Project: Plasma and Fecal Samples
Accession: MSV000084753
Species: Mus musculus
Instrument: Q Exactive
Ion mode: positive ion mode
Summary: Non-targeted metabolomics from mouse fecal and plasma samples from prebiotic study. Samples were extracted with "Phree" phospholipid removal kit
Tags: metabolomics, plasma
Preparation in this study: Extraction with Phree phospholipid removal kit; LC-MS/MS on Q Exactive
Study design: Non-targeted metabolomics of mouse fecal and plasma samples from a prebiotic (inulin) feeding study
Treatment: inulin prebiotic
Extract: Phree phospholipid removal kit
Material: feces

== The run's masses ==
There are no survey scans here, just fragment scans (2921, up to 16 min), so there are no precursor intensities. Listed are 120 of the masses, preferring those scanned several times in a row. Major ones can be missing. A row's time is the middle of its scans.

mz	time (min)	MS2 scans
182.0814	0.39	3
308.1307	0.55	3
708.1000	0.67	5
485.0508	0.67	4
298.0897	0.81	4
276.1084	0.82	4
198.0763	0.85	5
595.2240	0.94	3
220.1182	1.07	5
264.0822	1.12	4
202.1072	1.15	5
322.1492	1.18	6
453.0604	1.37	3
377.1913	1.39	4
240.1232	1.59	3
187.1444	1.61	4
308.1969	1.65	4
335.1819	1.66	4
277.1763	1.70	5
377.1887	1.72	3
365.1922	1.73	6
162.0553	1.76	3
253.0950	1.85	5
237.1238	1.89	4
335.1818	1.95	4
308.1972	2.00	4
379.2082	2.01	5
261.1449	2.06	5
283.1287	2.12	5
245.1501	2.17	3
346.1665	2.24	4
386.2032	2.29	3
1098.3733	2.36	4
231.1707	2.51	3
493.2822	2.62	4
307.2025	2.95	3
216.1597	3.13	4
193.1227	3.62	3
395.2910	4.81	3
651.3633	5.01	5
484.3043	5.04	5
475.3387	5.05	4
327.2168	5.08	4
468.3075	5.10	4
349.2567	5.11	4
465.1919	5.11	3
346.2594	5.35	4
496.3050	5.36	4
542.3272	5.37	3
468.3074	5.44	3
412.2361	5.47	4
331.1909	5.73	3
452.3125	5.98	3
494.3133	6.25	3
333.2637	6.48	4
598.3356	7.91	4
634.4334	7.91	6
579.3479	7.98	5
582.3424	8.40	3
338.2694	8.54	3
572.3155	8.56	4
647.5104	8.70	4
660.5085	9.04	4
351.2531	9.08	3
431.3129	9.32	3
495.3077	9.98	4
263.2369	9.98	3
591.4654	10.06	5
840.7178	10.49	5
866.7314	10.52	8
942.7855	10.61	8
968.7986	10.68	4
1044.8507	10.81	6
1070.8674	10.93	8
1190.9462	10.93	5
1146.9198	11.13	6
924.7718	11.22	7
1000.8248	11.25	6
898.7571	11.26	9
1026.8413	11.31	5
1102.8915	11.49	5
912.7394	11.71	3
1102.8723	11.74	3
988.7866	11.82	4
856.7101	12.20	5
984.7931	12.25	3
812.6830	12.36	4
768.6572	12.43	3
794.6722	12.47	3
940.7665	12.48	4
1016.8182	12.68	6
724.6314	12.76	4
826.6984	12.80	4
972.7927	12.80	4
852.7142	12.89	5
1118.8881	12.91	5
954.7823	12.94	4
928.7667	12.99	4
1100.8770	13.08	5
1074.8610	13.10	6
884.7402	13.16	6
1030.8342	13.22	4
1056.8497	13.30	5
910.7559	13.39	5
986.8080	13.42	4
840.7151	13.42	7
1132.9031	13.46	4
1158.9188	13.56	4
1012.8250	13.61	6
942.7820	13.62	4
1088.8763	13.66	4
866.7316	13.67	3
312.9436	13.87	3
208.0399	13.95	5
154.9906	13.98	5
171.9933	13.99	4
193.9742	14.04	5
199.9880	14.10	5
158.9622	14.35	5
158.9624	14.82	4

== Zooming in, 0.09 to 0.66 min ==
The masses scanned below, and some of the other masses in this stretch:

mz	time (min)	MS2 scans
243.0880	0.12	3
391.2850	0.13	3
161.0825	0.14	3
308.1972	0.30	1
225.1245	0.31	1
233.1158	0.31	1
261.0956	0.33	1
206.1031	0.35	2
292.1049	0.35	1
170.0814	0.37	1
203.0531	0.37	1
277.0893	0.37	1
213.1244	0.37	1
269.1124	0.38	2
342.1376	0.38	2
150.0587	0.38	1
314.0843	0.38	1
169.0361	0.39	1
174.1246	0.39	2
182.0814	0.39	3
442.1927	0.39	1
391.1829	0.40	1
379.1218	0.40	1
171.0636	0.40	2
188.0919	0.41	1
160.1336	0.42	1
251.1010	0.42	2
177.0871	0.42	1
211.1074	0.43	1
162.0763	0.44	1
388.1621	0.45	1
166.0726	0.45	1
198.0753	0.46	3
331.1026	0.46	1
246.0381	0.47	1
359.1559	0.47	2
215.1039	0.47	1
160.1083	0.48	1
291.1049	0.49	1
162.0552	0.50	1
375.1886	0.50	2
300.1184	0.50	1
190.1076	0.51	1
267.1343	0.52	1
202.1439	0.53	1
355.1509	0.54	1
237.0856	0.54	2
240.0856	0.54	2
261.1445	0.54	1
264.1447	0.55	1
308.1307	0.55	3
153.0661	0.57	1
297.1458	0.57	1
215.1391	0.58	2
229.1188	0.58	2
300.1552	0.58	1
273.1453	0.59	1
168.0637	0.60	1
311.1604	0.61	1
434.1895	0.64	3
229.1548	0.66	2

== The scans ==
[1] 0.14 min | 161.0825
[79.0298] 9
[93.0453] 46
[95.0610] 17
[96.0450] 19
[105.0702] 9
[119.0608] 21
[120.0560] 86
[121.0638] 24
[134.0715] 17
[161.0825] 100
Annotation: Composition C8H9N4+; not identified further. Confidence 1.00.
Fragment ions: 79.0298 C4H3N2+ (C4H6N2 lost) | 93.0453 C5H5N2+ (C3H4N2 lost) | 95.0610 C5H7N2+ (C3H2N2 lost) | 119.0608 C7H7N2+ (CH2N2 lost) | 120.0560 C6H6N3+ (C2H3N lost) | 121.0638 C6H7N3+• | 134.0715 C7H8N3+ (HCN lost) | 161.0825 precursor

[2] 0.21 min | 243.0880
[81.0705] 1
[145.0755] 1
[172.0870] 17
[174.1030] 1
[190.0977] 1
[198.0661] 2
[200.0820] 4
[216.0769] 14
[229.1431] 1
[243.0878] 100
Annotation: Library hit: lumichrome; C12H10N4O2; [M+H]+; Cc1cc2nc3nc(O)nc(O)c3nc2cc1C.
Fragment ions: 172.0870 C10H10N3+ (C2HNO2 lost) | 198.0661 C11H8N3O+ (CH3NO lost) | 200.0820 C11H10N3O+ (HNCO lost) | 216.0769 C11H10N3O2+ (HCN lost) | 243.0878 precursor

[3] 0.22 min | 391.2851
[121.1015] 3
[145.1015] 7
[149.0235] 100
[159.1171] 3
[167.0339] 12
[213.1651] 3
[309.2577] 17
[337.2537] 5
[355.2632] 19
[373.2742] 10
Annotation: Level 3: C24H38O4 | [M+H]+ | 12-Ketolithocholic acid or isomer | CC(CCC(=O)O)C1CCC2C3CCC4CC(O)CCC4(C)C3CC(=O)C12C.
Fragment ions: 121.1015 C9H13+ | 145.1015 C11H13+ | 149.0235 C8H5O3+ | 159.1171 C12H15+ | 167.0339 C8H7O4+ | 213.1651 C16H21+ | 309.2577 C23H33+ | 337.2537 C24H33O+ (3 H2O lost) | 355.2632 C24H35O2+ (2 H2O lost) | 373.2742 C24H37O3+ (H2O lost)

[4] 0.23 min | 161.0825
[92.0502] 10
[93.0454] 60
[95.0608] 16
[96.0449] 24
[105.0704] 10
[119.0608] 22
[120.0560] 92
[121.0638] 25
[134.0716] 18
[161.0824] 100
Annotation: Composition C8H9N4+; not identified further. Confidence 1.00.
Fragment ions: 92.0502 C6H6N+ (C2H3N3 lost) | 93.0454 C5H5N2+ (C3H4N2 lost) | 95.0608 C5H7N2+ (C3H2N2 lost) | 119.0608 C7H7N2+ (CH2N2 lost) | 120.0560 C6H6N3+ (C2H3N lost) | 121.0638 C6H7N3+• | 134.0716 C7H8N3+ (HCN lost) | 161.0824 precursor

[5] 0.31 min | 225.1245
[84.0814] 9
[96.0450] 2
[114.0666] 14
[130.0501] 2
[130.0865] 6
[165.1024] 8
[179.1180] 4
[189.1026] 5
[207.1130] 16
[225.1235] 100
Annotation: Ion C11H17N2O3+, likely [M+H]+ of C11H16N2O3; structure open. Confidence 0.78.
Fragment ions: 84.0814 C5H10N+ | 96.0450 C5H6NO+ | 130.0501 C5H8NO3+ (C6H9N lost) | 130.0865 C6H12NO2+ (C5H5NO lost) | 165.1024 C9H13N2O+ (C2H4O2 lost) | 179.1180 C10H15N2O+ (CH2O2 lost) | 189.1026 C11H13N2O+ (2 H2O lost) | 207.1130 C11H15N2O2+ (H2O lost) | 225.1235 precursor

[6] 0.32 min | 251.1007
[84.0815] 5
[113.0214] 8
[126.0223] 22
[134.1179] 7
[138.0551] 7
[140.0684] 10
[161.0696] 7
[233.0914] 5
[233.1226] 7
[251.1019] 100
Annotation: Ion formula probably C10H16N2NaO4+. Confidence 0.55.
Fragment ions: 84.0815 C5H10N+ | 113.0214 C3H6NaO3+ | 138.0551 C7H8NO2+ | 140.0684 C5H11NNaO2+ | 161.0696 C7H10N2NaO+ (C3H6O3 lost) | 251.1019 precursor

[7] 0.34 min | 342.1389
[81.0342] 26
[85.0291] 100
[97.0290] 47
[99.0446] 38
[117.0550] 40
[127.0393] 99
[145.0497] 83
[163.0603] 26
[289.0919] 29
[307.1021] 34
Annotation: Composition C12H24NO10+; not identified further. Confidence 1.00.
Fragment ions: 81.0342 C5H5O+ | 85.0291 C4H5O2+ | 97.0290 C5H5O2+ | 99.0446 C5H7O2+ | 117.0550 C5H9O3+ | 127.0393 C6H7O3+ | 145.0497 C6H9O4+ | 163.0603 C6H11O5+ | 289.0919 C12H17O8+ (2 H2O + NH3 lost) | 307.1021 C12H19O9+ (H2O + NH3 lost)

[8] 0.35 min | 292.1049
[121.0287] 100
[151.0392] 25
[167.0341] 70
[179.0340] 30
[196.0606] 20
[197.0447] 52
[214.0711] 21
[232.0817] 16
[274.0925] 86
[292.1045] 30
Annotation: Ion C11H18NO8+, likely [M+H]+ of C11H17NO8; structure open. Confidence 0.74.
Structure candidates, most likely first: N-acetylneuraminate, CC(=O)NC1C(O)CC(O)(C(=O)O)OC1C(O)C(O)CO as [M+H-H2O]+: 11% | 5-N-Acetyl-2-deoxy-2,3-didehydro-neuraminic acid, CC(=O)NC1C(O)C=C(C(=O)O)OC1C(O)C(O)CO as [M+H]+: 6% | Aceneuramic acid, CC(=O)NC(C(O)CC(=O)C(=O)O)C(O)C(O)C(O)CO as [M+H-H2O]+: 4% | CC(=O)NC1C2CC(O)(OC1C(O)C(O)CO)C(=O)O2 as [M+H]+: 3% | CC(=O)NC1C(O)CC2(O)OC1C(C(O)CO)OC2=O as [M+H]+: 3% | other: 73%
Fragment ions: 121.0287 C7H5O2+ | 151.0392 C8H7O3+ | 167.0341 C8H7O4+ | 179.0340 C9H7O4+ | 196.0606 C9H10NO4+ | 197.0447 C9H9O5+ | 214.0711 C9H12NO5+ (C2H6O3 lost) | 232.0817 C9H14NO6+ (C2H4O2 lost) | 274.0925 C11H16NO7+ (H2O lost) | 292.1045 precursor

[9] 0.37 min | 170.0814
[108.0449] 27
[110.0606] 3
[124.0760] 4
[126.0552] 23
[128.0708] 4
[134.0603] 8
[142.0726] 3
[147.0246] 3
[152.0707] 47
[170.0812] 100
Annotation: Composition C8H12NO3+; not identified further. Confidence 1.00.
Fragment ions: 108.0449 C6H6NO+ (C2H6O2 lost) | 110.0606 C6H8NO+ (C2H4O2 lost) | 124.0760 C7H10NO+ (CH2O2 lost) | 126.0552 C6H8NO2+ (C2H4O lost) | 128.0708 C6H10NO2+ (C2H2O lost) | 134.0603 C8H8NO+ (2 H2O lost) | 152.0707 C8H10NO2+ (H2O lost) | 170.0812 precursor

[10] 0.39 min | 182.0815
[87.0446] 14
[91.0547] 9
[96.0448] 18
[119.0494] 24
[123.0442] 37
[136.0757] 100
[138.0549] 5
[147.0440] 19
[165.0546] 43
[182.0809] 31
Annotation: [M+H]+ of Tyrosine (C9H11NO3); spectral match. NC(Cc1ccc(O)cc1)C(=O)O.
Fragment ions: 91.0547 C7H7+ (C2H5NO3 lost) | 119.0494 C8H7O+ (CH5NO2 lost) | 123.0442 C7H7O2+ (C2H5NO lost) | 136.0757 C8H10NO+ (CH2O2 lost) | 147.0440 C9H7O2+ (H2O + NH3 lost) | 165.0546 C9H9O3+ (NH3 lost) | 182.0809 precursor

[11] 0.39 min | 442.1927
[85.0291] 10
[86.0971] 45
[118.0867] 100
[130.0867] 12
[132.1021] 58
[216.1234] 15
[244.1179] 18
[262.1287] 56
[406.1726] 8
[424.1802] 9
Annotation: Ion C17H32NO12+, likely [M+H]+ of C17H31NO12; structure open. Confidence 0.96.
Fragment ions: 85.0291 C4H5O2+ | 86.0971 C5H12N+ | 118.0867 C5H12NO2+ | 130.0867 C6H12NO2+ | 132.1021 C6H14NO2+ | 216.1234 C10H18NO4+ | 244.1179 C11H18NO5+ | 262.1287 C11H20NO6+ | 406.1726 C17H28NO10+ (2 H2O lost) | 424.1802 C17H30NO11+ (H2O lost)

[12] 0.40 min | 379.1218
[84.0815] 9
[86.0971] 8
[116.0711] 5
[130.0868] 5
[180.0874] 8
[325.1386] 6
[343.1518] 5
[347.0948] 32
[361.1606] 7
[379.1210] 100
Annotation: By mass alone: 130.0868 C6H12NO2+, 116.0711 C5H10NO2+, 86.0971 C5H12N+, 84.0815 C5H10N+. Often a marker: 86.0971 (leucine or isoleucine immonium), 84.0815 (lysine or pipecolate immonium); isomers are possible.

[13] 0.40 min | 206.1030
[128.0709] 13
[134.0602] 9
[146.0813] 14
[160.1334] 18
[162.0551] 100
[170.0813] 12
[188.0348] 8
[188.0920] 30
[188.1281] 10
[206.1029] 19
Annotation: Ion C8H16NO5+, likely [M+H]+ of C8H15NO5; structure open. Much of the strong signal is not assigned to this ion.

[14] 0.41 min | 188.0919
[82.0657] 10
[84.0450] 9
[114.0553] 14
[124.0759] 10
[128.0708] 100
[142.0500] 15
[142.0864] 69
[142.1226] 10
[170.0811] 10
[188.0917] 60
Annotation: Elutes with scan 13, and together they fit one molecule, C8H15NO5, as [M+H]+ there and [M+H-H2O]+ here. So this ion is probably C8H14NO4+.
Fragment ions: 82.0657 C5H8N+ | 84.0450 C4H6NO+ | 114.0553 C5H8NO2+ (C3H6O2 lost) | 124.0759 C7H10NO+ (CH2O2 + H2O lost) | 128.0708 C6H10NO2+ (C2H4O2 lost) | 142.0500 C6H8NO3+ (C2H6O lost) | 142.0864 C7H12NO2+ (CH2O2 lost) | 170.0811 C8H12NO3+ (H2O lost) | 188.0917 precursor

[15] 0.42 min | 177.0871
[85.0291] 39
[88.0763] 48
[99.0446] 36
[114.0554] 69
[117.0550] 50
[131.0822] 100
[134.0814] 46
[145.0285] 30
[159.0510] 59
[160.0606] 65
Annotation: Composition C6H13N2O4+; not identified further. Confidence 0.98.
Fragment ions: 85.0291 C4H5O2+ (C2H8N2O2 lost) | 88.0763 C4H10NO+ (C2H3NO3 lost) | 99.0446 C5H7O2+ (CH6N2O2 lost) | 114.0554 C5H8NO2+ (CH5NO2 lost) | 117.0550 C5H9O3+ (CH4N2O lost) | 131.0822 C5H11N2O2+ (CH2O2 lost) | 134.0814 C5H12NO3+ (HNCO lost) | 160.0606 C6H10NO4+ (NH3 lost)

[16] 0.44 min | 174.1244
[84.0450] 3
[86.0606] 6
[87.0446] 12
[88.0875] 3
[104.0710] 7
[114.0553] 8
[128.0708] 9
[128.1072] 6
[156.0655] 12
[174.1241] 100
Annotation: Ion formula probably C7H16N3O2+. Confidence 0.69.
Structure candidates for C7H15N3O2 [M+H]+, most likely first: CN=C(NC)NCCCC(=O)O (in silico): 17% | other: 83%
Fragment ions: 84.0450 C4H6NO+ (C3H10N2O lost) | 86.0606 C4H8NO+ (C3H8N2O lost) | 87.0446 C4H7O2+ (C3H9N3 lost) | 88.0875 C3H10N3+ (C4H6O2 lost) | 104.0710 C4H10NO2+ (C3H6N2 lost) | 114.0553 C5H8NO2+ (C2H8N2 lost) | 128.0708 C6H10NO2+ (CH6N2 lost) | 174.1241 precursor

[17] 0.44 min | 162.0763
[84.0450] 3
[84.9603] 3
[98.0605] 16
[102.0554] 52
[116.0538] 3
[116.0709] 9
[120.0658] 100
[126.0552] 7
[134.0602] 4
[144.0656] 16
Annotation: Composition C6H12NO4+; not identified further. Confidence 1.00. Likely class: Carboxylic acids and derivatives.
Fragment ions: 98.0605 C5H8NO+ (CH2O2 + H2O lost) | 102.0554 C4H8NO2+ (C2H4O2 lost) | 116.0709 C5H10NO2+ (CH2O2 lost) | 120.0658 C4H10NO3+ (C2H2O lost) | 126.0552 C6H8NO2+ (2 H2O lost) | 144.0656 C6H10NO3+ (H2O lost)

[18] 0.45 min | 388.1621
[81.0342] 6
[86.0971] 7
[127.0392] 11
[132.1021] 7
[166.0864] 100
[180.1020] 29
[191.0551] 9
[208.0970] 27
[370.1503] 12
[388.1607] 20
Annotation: Composition C17H26NO9+; not identified further. Confidence 0.97.
Fragment ions: 81.0342 C5H5O+ | 86.0971 C5H12N+ | 127.0392 C6H7O3+ | 132.1021 C6H14NO2+ | 166.0864 C9H12NO2+ | 180.1020 C10H14NO2+ | 191.0551 C7H11O6+ | 208.0970 C11H14NO3+ | 370.1503 C17H24NO8+ (H2O lost) | 388.1607 precursor

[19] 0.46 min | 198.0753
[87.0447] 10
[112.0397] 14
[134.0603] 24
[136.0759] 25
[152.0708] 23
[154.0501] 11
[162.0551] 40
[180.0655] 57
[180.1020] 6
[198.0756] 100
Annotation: Composition C9H12NO4+; not identified further. Confidence 0.99.
Fragment ions: 87.0447 C4H7O2+ | 112.0397 C5H6NO2+ (C4H6O2 lost) | 134.0603 C8H8NO+ (CH2O2 + H2O lost) | 136.0759 C8H10NO+ (CH2O3 lost) | 152.0708 C8H10NO2+ (CH2O2 lost) | 154.0501 C7H8NO3+ (C2H4O lost) | 162.0551 C9H8NO2+ (2 H2O lost) | 180.0655 C9H10NO3+ (H2O lost) | 198.0756 precursor

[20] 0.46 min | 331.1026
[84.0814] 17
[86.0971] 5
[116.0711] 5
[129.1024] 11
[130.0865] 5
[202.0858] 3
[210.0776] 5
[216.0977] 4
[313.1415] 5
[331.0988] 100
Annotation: By mass alone: 130.0865 C6H12NO2+, 129.1024 C6H13N2O+, 116.0711 C5H10NO2+, 86.0971 C5H12N+, 84.0814 C5H10N+. Often a marker: 86.0971 (leucine or isoleucine immonium), 84.0814 (lysine or pipecolate immonium); isomers are possible.

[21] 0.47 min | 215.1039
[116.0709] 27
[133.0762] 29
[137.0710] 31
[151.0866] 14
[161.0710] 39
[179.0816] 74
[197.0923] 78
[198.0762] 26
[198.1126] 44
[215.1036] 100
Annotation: Ion C9H15N2O4+, likely [M+H]+ of C9H14N2O4; structure open. Confidence 0.83.
Structure candidates for C9H14N2O4 [M+H]+, most likely first: NC(=O)CCC(=O)N1CCCC1C(=O)O (in silico): 14% | 4-oxo-4-[(2-oxopiperidin-3-yl)amino]butanoic acid, O=C(O)CCC(=O)NC1CCCNC1=O: 4% | other: 82%
Fragment ions: 116.0709 C5H10NO2+ (C4H5NO2 lost) | 133.0762 C8H9N2+ | 137.0710 C7H9N2O+ (C2H6O3 lost) | 151.0866 C8H11N2O+ (CH2O2 + H2O lost) | 161.0710 C9H9N2O+ (3 H2O lost) | 179.0816 C9H11N2O2+ (2 H2O lost) | 197.0923 C9H13N2O3+ (H2O lost) | 198.0762 C9H12NO4+ (NH3 lost) | 215.1036 precursor

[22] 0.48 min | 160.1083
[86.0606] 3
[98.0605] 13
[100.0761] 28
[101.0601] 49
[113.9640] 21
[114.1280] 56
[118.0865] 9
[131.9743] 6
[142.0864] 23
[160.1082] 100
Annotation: Ion formula probably C6H14N3O2+.

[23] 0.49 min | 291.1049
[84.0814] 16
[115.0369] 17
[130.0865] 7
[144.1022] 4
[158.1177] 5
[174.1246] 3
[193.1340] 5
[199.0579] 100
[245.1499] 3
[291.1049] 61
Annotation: By mass alone: 130.0865 C6H12NO2+, 84.0814 C5H10N+. Often a marker: 84.0814 (lysine or pipecolate immonium); isomers are possible.

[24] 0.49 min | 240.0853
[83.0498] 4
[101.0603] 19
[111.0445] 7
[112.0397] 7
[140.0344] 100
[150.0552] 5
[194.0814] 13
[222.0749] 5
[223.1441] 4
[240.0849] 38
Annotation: Ion C11H14NO5+, likely [M+H]+ of C11H13NO5; structure open. Confidence 0.90. Likely class: Pyridines and derivatives.
Fragment ions: 101.0603 C5H9O2+ | 111.0445 C6H7O2+ | 112.0397 C5H6NO2+ | 140.0344 C6H6NO3+ | 150.0552 C8H8NO2+ (C3H6O3 lost) | 194.0814 C10H12NO3+ (CH2O2 lost) | 240.0849 precursor

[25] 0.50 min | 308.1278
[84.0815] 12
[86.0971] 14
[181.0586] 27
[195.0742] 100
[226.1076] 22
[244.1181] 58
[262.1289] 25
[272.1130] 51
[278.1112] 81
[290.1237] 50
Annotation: By mass alone: 86.0971 C5H12N+, 84.0815 C5H10N+.

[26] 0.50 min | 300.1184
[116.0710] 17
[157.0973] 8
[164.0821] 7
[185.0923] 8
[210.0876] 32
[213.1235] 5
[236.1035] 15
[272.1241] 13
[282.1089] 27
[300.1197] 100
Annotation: Ion C12H18N3O6+, likely [M+H]+ of C12H17N3O6; structure open. Confidence 0.89.
Fragment ions: 116.0710 C5H10NO2+ | 157.0973 C7H13N2O2+ | 164.0821 C8H10N3O+ | 185.0923 C8H13N2O3+ | 210.0876 C9H12N3O3+ (C3H6O3 lost) | 213.1235 C10H17N2O3+ (C2HNO3 lost) | 236.1035 C11H14N3O3+ (CH2O2 + H2O lost) | 272.1241 C11H18N3O5+ (CO lost) | 282.1089 C12H16N3O5+ (H2O lost) | 300.1197 precursor

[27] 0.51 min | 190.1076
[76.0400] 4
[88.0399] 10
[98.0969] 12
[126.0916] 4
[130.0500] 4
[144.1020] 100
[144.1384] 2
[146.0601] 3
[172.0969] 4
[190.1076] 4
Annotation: Composition C8H16NO4+; not identified further. Confidence 1.00. Likely class: Carboxylic acids and derivatives.
Fragment ions: 76.0400 C2H6NO2+ | 88.0399 C3H6NO2+ | 98.0969 C6H12N+ (C2H4O4 lost) | 126.0916 C7H12NO+ (CH2O2 + H2O lost) | 144.1020 C7H14NO2+ (CH2O2 lost) | 190.1076 precursor

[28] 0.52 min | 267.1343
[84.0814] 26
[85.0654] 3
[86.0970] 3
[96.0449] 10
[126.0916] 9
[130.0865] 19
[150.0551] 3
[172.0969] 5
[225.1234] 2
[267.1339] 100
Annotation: Ion C13H19N2O4+, likely [M+H]+ of C13H18N2O4; structure open. Confidence 0.70. Likely class: Carboxylic acids and derivatives.
Structure candidates for C13H18N2O4 [M+H]+, most likely first: CC(=O)NC(CCCCn1ccc(=O)cc1)C(=O)O (in silico): 12% | CC(=O)NC(CCCC[n+]1cccc(O)c1)C(=O)[O-] (in silico): 3% | other: 85%
Fragment ions: 84.0814 C5H10N+ | 85.0654 C5H9O+ | 86.0970 C5H12N+ | 96.0449 C5H6NO+ | 126.0916 C7H12NO+ | 130.0865 C6H12NO2+ | 150.0551 C8H8NO2+ | 172.0969 C8H14NO3+ (C5H5NO lost) | 225.1234 C11H17N2O3+ (C2H2O lost) | 267.1339 precursor

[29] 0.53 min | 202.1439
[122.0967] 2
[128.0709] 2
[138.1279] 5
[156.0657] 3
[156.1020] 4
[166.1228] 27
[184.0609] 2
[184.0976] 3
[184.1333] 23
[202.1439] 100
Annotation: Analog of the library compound (CC(O)CNCCCCCC(=O)O); mass difference +12.0000, +C. So [M+H]+ of C10H19NO3. Treat the relationship as a lead only.
Fragment ions: 138.1279 C9H16N+ (CH2O2 + H2O lost) | 166.1228 C10H16NO+ (2 H2O lost) | 184.1333 C10H18NO2+ (H2O lost) | 202.1439 precursor

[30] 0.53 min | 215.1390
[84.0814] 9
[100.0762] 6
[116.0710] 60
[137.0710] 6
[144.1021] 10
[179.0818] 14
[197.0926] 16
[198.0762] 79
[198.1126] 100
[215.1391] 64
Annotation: Ion C10H19N2O3+, likely [M+H]+ of C10H18N2O3; structure open. Confidence 0.93. Likely class: Carboxylic acids and derivatives.
Fragment ions: 84.0814 C5H10N+ | 100.0762 C5H10NO+ | 116.0710 C5H10NO2+ (C5H9NO lost) | 137.0710 C7H9N2O+ | 144.1021 C7H14NO2+ (C3H5NO lost) | 198.1126 C10H16NO3+ (NH3 lost) | 215.1391 precursor

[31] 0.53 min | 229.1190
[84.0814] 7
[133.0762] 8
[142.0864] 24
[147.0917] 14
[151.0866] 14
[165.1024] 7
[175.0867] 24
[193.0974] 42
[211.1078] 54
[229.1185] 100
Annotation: Ion C10H17N2O4+, likely [M+H]+ of C10H16N2O4; structure open. Confidence 0.97. Likely class: Diazines.
Fragment ions: 84.0814 C5H10N+ | 133.0762 C8H9N2+ | 142.0864 C7H12NO2+ (C3H5NO2 lost) | 147.0917 C9H11N2+ | 151.0866 C8H11N2O+ (C2H6O3 lost) | 165.1024 C9H13N2O+ (CH2O2 + H2O lost) | 175.0867 C10H11N2O+ (3 H2O lost) | 193.0974 C10H13N2O2+ (2 H2O lost) | 211.1078 C10H15N2O3+ (H2O lost) | 229.1185 precursor

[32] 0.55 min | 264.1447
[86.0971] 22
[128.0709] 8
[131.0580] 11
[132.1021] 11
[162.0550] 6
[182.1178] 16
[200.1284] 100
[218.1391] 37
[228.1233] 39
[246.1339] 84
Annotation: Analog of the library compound (CC(C)CC(NC(C=O)C(O)C(O)C(O)CO)C(=O)O); mass difference -30.0106, -CH2O. So [M+H]+ of C11H21NO6. Treat the relationship as a lead only.
Fragment ions: 86.0971 C5H12N+ | 132.1021 C6H14NO2+ | 182.1178 C10H16NO2+ | 200.1284 C10H18NO3+ (CH2O2 + H2O lost) | 218.1391 C10H20NO4+ (CH2O2 lost) | 228.1233 C11H18NO4+ (2 H2O lost) | 246.1339 C11H20NO5+ (H2O lost)

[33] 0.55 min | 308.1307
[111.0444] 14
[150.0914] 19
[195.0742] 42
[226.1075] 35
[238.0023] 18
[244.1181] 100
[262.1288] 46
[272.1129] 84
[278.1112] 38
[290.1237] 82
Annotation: By mass alone: 111.0444 C6H7O2+.

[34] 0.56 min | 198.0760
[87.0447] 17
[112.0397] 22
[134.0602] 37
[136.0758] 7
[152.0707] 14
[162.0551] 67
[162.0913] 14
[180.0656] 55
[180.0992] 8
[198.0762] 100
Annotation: Composition C9H12NO4+; not identified further. Confidence 0.99.
Fragment ions: 87.0447 C4H7O2+ | 112.0397 C5H6NO2+ (C4H6O2 lost) | 134.0602 C8H8NO+ (CH2O2 + H2O lost) | 136.0758 C8H10NO+ (CH2O3 lost) | 152.0707 C8H10NO2+ (CH2O2 lost) | 162.0551 C9H8NO2+ (2 H2O lost) | 180.0656 C9H10NO3+ (H2O lost) | 198.0762 precursor

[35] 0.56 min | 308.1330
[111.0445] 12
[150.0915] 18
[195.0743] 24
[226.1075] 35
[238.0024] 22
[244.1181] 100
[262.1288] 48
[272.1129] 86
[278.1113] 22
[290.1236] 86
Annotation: Ion formula probably C12H22NO8+. Confidence 0.57.
Fragment ions: 111.0445 C6H7O2+ | 150.0915 C9H12NO+ | 226.1075 C11H16NO4+ | 244.1181 C11H18NO5+ (CH2O2 + H2O lost) | 262.1288 C11H20NO6+ (CH2O2 lost) | 272.1129 C12H18NO6+ (2 H2O lost) | 290.1236 C12H20NO7+ (H2O lost)

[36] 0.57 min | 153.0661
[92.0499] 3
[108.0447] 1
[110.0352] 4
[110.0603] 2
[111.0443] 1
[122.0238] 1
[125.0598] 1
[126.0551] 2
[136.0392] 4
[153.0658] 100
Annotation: Best structure, with high confidence: N1-Methyl-2-pyridone-5-carboxamide, Cn1cc(C(N)=O)ccc1=O (C7H8N2O2, [M+H]+). Confidence 0.95.
Structure candidates for C7H8N2O2 [M+H]+, most likely first: N1-Methyl-2-pyridone-5-carboxamide, Cn1cc(C(N)=O)ccc1=O: 95% | other: 5%
Fragment ions: 92.0499 C6H6N+ (CH3NO2 lost) | 108.0447 C6H6NO+ (CH3NO lost) | 110.0603 C6H8NO+ (HNCO lost) | 111.0443 C6H7O2+ (CH2N2 lost) | 122.0238 C6H4NO2+ (CH5N lost) | 126.0551 C6H8NO2+ (HCN lost) | 136.0392 C7H6NO2+ (NH3 lost) | 153.0658 precursor

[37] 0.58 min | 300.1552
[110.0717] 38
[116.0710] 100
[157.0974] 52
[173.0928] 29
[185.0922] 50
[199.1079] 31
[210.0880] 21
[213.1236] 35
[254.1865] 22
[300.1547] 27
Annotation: Ion C13H22N3O5+, likely [M+H]+ of C13H21N3O5; structure open. Confidence 0.98.
Structure candidates for C13H21N3O5 [M+H]+, most likely first: Ser-Pro-Pro, NC(CO)C(=O)N1CCCC1C(=O)N1CCCC1C(=O)O: 35% | Pro-Ser-Pro, O=C(NC(CO)C(=O)N1CCCC1C(=O)O)C1CCCN1: 10% | other: 55%
Fragment ions: 110.0717 C5H8N3+ | 116.0710 C5H10NO2+ | 157.0974 C7H13N2O2+ | 173.0928 C7H13N2O3+ | 185.0922 C8H13N2O3+ | 199.1079 C9H15N2O3+ | 210.0880 C9H12N3O3+ (C4H10O2 lost) | 213.1236 C10H17N2O3+ (C3H5NO2 lost) | 300.1547 precursor

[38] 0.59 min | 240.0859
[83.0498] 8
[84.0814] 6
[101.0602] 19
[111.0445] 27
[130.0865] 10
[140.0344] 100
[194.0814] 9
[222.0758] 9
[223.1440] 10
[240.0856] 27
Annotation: Ion C11H14NO5+, likely [M+H]+ of C11H13NO5; structure open. Confidence 0.94. Likely class: Pyridines and derivatives.
Fragment ions: 83.0498 C5H7O+ | 84.0814 C5H10N+ | 101.0602 C5H9O2+ | 111.0445 C6H7O2+ | 140.0344 C6H6NO3+ | 194.0814 C10H12NO3+ (CH2O2 lost) | 222.0758 C11H12NO4+ (H2O lost) | 240.0856 precursor

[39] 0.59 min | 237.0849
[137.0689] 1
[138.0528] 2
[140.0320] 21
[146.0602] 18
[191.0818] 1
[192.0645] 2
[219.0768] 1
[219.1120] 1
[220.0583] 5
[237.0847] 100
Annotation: Appears at about the same time as scan 21, and the two masses fit one molecule, C9H14N2O4, as [M+H]+ there and [M+Na]+ here. That would make the ion C9H14N2NaO4+.
Structure candidates for C9H14N2O4 [M+Na]+, most likely first: NC(=O)CCC(=O)N1CCCC1C(=O)O (in silico): 12% | other: 88%
Fragment ions: 137.0689 C5H10N2NaO+ | 138.0528 C5H9NNaO2+ (C4H5NO2 lost) | 140.0320 C4H7NNaO3+ (C5H7NO lost) | 146.0602 C9H8NO+ | 192.0645 C8H11NNaO3+ (CH3NO lost) | 220.0583 C9H11NNaO4+ (NH3 lost) | 237.0847 precursor

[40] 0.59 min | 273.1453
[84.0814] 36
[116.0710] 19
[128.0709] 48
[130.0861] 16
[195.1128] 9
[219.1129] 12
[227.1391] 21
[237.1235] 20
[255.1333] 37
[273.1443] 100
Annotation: Ion formula probably C12H21N2O5+. Confidence 0.78.
Fragment ions: 84.0814 C5H10N+ | 116.0710 C5H10NO2+ | 128.0709 C6H10NO2+ | 130.0861 C6H12NO2+ | 195.1128 C10H15N2O2+ (C2H6O3 lost) | 219.1129 C12H15N2O2+ (3 H2O lost) | 227.1391 C11H19N2O3+ (CH2O2 lost) | 237.1235 C12H17N2O3+ (2 H2O lost) | 255.1333 C12H19N2O4+ (H2O lost) | 273.1443 precursor

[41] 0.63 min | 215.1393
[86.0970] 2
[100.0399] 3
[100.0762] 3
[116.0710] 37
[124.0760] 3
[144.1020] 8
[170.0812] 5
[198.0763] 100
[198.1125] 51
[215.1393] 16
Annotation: Ion C10H19N2O3+, likely [M+H]+ of C10H18N2O3; structure open.

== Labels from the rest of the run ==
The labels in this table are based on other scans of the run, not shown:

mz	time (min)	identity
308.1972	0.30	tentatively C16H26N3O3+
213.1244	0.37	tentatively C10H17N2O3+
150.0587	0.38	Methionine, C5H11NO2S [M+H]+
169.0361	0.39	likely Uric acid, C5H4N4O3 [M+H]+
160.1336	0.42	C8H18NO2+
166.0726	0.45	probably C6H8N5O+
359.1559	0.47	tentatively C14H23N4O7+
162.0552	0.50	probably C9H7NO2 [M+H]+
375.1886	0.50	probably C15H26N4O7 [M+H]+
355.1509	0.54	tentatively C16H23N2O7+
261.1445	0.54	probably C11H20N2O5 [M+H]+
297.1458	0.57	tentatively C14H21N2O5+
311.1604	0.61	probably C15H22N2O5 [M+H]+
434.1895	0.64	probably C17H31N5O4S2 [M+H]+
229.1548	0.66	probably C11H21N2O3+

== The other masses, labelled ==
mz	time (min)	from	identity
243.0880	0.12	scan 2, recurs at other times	putatively lumichrome, C12H10N4O2 [M+H]+ (perhaps background, or a peak's tail)
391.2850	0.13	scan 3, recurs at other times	tentatively 12-Ketolithocholic acid or an isomer, C24H38O4 [M+H]+ (perhaps background, or a peak's tail)
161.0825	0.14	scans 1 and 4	C8H9N4+
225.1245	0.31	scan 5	probably C11H16N2O3 [M+H]+
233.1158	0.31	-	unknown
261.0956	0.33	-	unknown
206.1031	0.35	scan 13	probably C8H15NO5 [M+H]+ (the spectrum may be mixed)
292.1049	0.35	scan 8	probably C11H17NO8 [M+H]+
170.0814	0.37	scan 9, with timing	probably [M+H-2H2O]+ of the molecule that gives 206.1031 (C8H15NO5)
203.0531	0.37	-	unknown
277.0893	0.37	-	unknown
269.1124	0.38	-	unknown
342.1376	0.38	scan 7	C12H24NO10+
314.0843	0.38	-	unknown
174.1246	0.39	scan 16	tentatively C7H16N3O2+
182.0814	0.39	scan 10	putatively Tyrosine, C9H11NO3 [M+H]+
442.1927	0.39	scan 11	probably C17H31NO12 [M+H]+
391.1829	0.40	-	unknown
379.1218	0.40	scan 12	unknown
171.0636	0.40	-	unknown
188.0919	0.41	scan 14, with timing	probably [M+H-H2O]+ of the molecule that gives 206.1031 (C8H15NO5)
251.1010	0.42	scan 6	tentatively C10H16N2NaO4+
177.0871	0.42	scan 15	C6H13N2O4+
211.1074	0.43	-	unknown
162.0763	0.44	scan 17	C6H12NO4+
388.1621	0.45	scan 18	C17H26NO9+
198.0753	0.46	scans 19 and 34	C9H12NO4+
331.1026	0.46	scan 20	unknown
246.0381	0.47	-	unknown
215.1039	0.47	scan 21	probably C9H14N2O4 [M+H]+
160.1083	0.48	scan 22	tentatively C6H14N3O2+
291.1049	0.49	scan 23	unknown
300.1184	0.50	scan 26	probably C12H17N3O6 [M+H]+
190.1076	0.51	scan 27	C8H16NO4+
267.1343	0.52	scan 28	probably C13H18N2O4 [M+H]+
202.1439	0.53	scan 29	probably C10H19NO3 [M+H]+
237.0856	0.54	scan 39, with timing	probably [M+Na]+ of the molecule that gives 215.1039 (C9H14N2O4)
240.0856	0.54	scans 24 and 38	probably C11H13NO5 [M+H]+
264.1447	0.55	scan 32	probably C11H21NO6 [M+H]+
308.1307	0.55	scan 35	tentatively C12H22NO8+
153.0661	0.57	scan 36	N1-Methyl-2-pyridone-5-carboxamide, C7H8N2O2 [M+H]+
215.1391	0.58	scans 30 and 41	probably C10H18N2O3 [M+H]+
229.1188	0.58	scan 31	probably C10H16N2O4 [M+H]+
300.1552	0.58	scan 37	probably C13H21N3O5 [M+H]+
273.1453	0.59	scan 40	tentatively C12H21N2O5+
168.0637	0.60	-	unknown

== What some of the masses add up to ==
- At 0.35 min, 3 masses probably come from one molecule, C8H15NO5: 206.1031 [M+H]+, 188.0919 [M+H-H2O]+ and 170.0814 [M+H-2H2O]+.
- At 0.47 min, 2 masses probably come from one molecule, C9H14N2O4: 215.1039 [M+H]+ and 237.0856 [M+Na]+.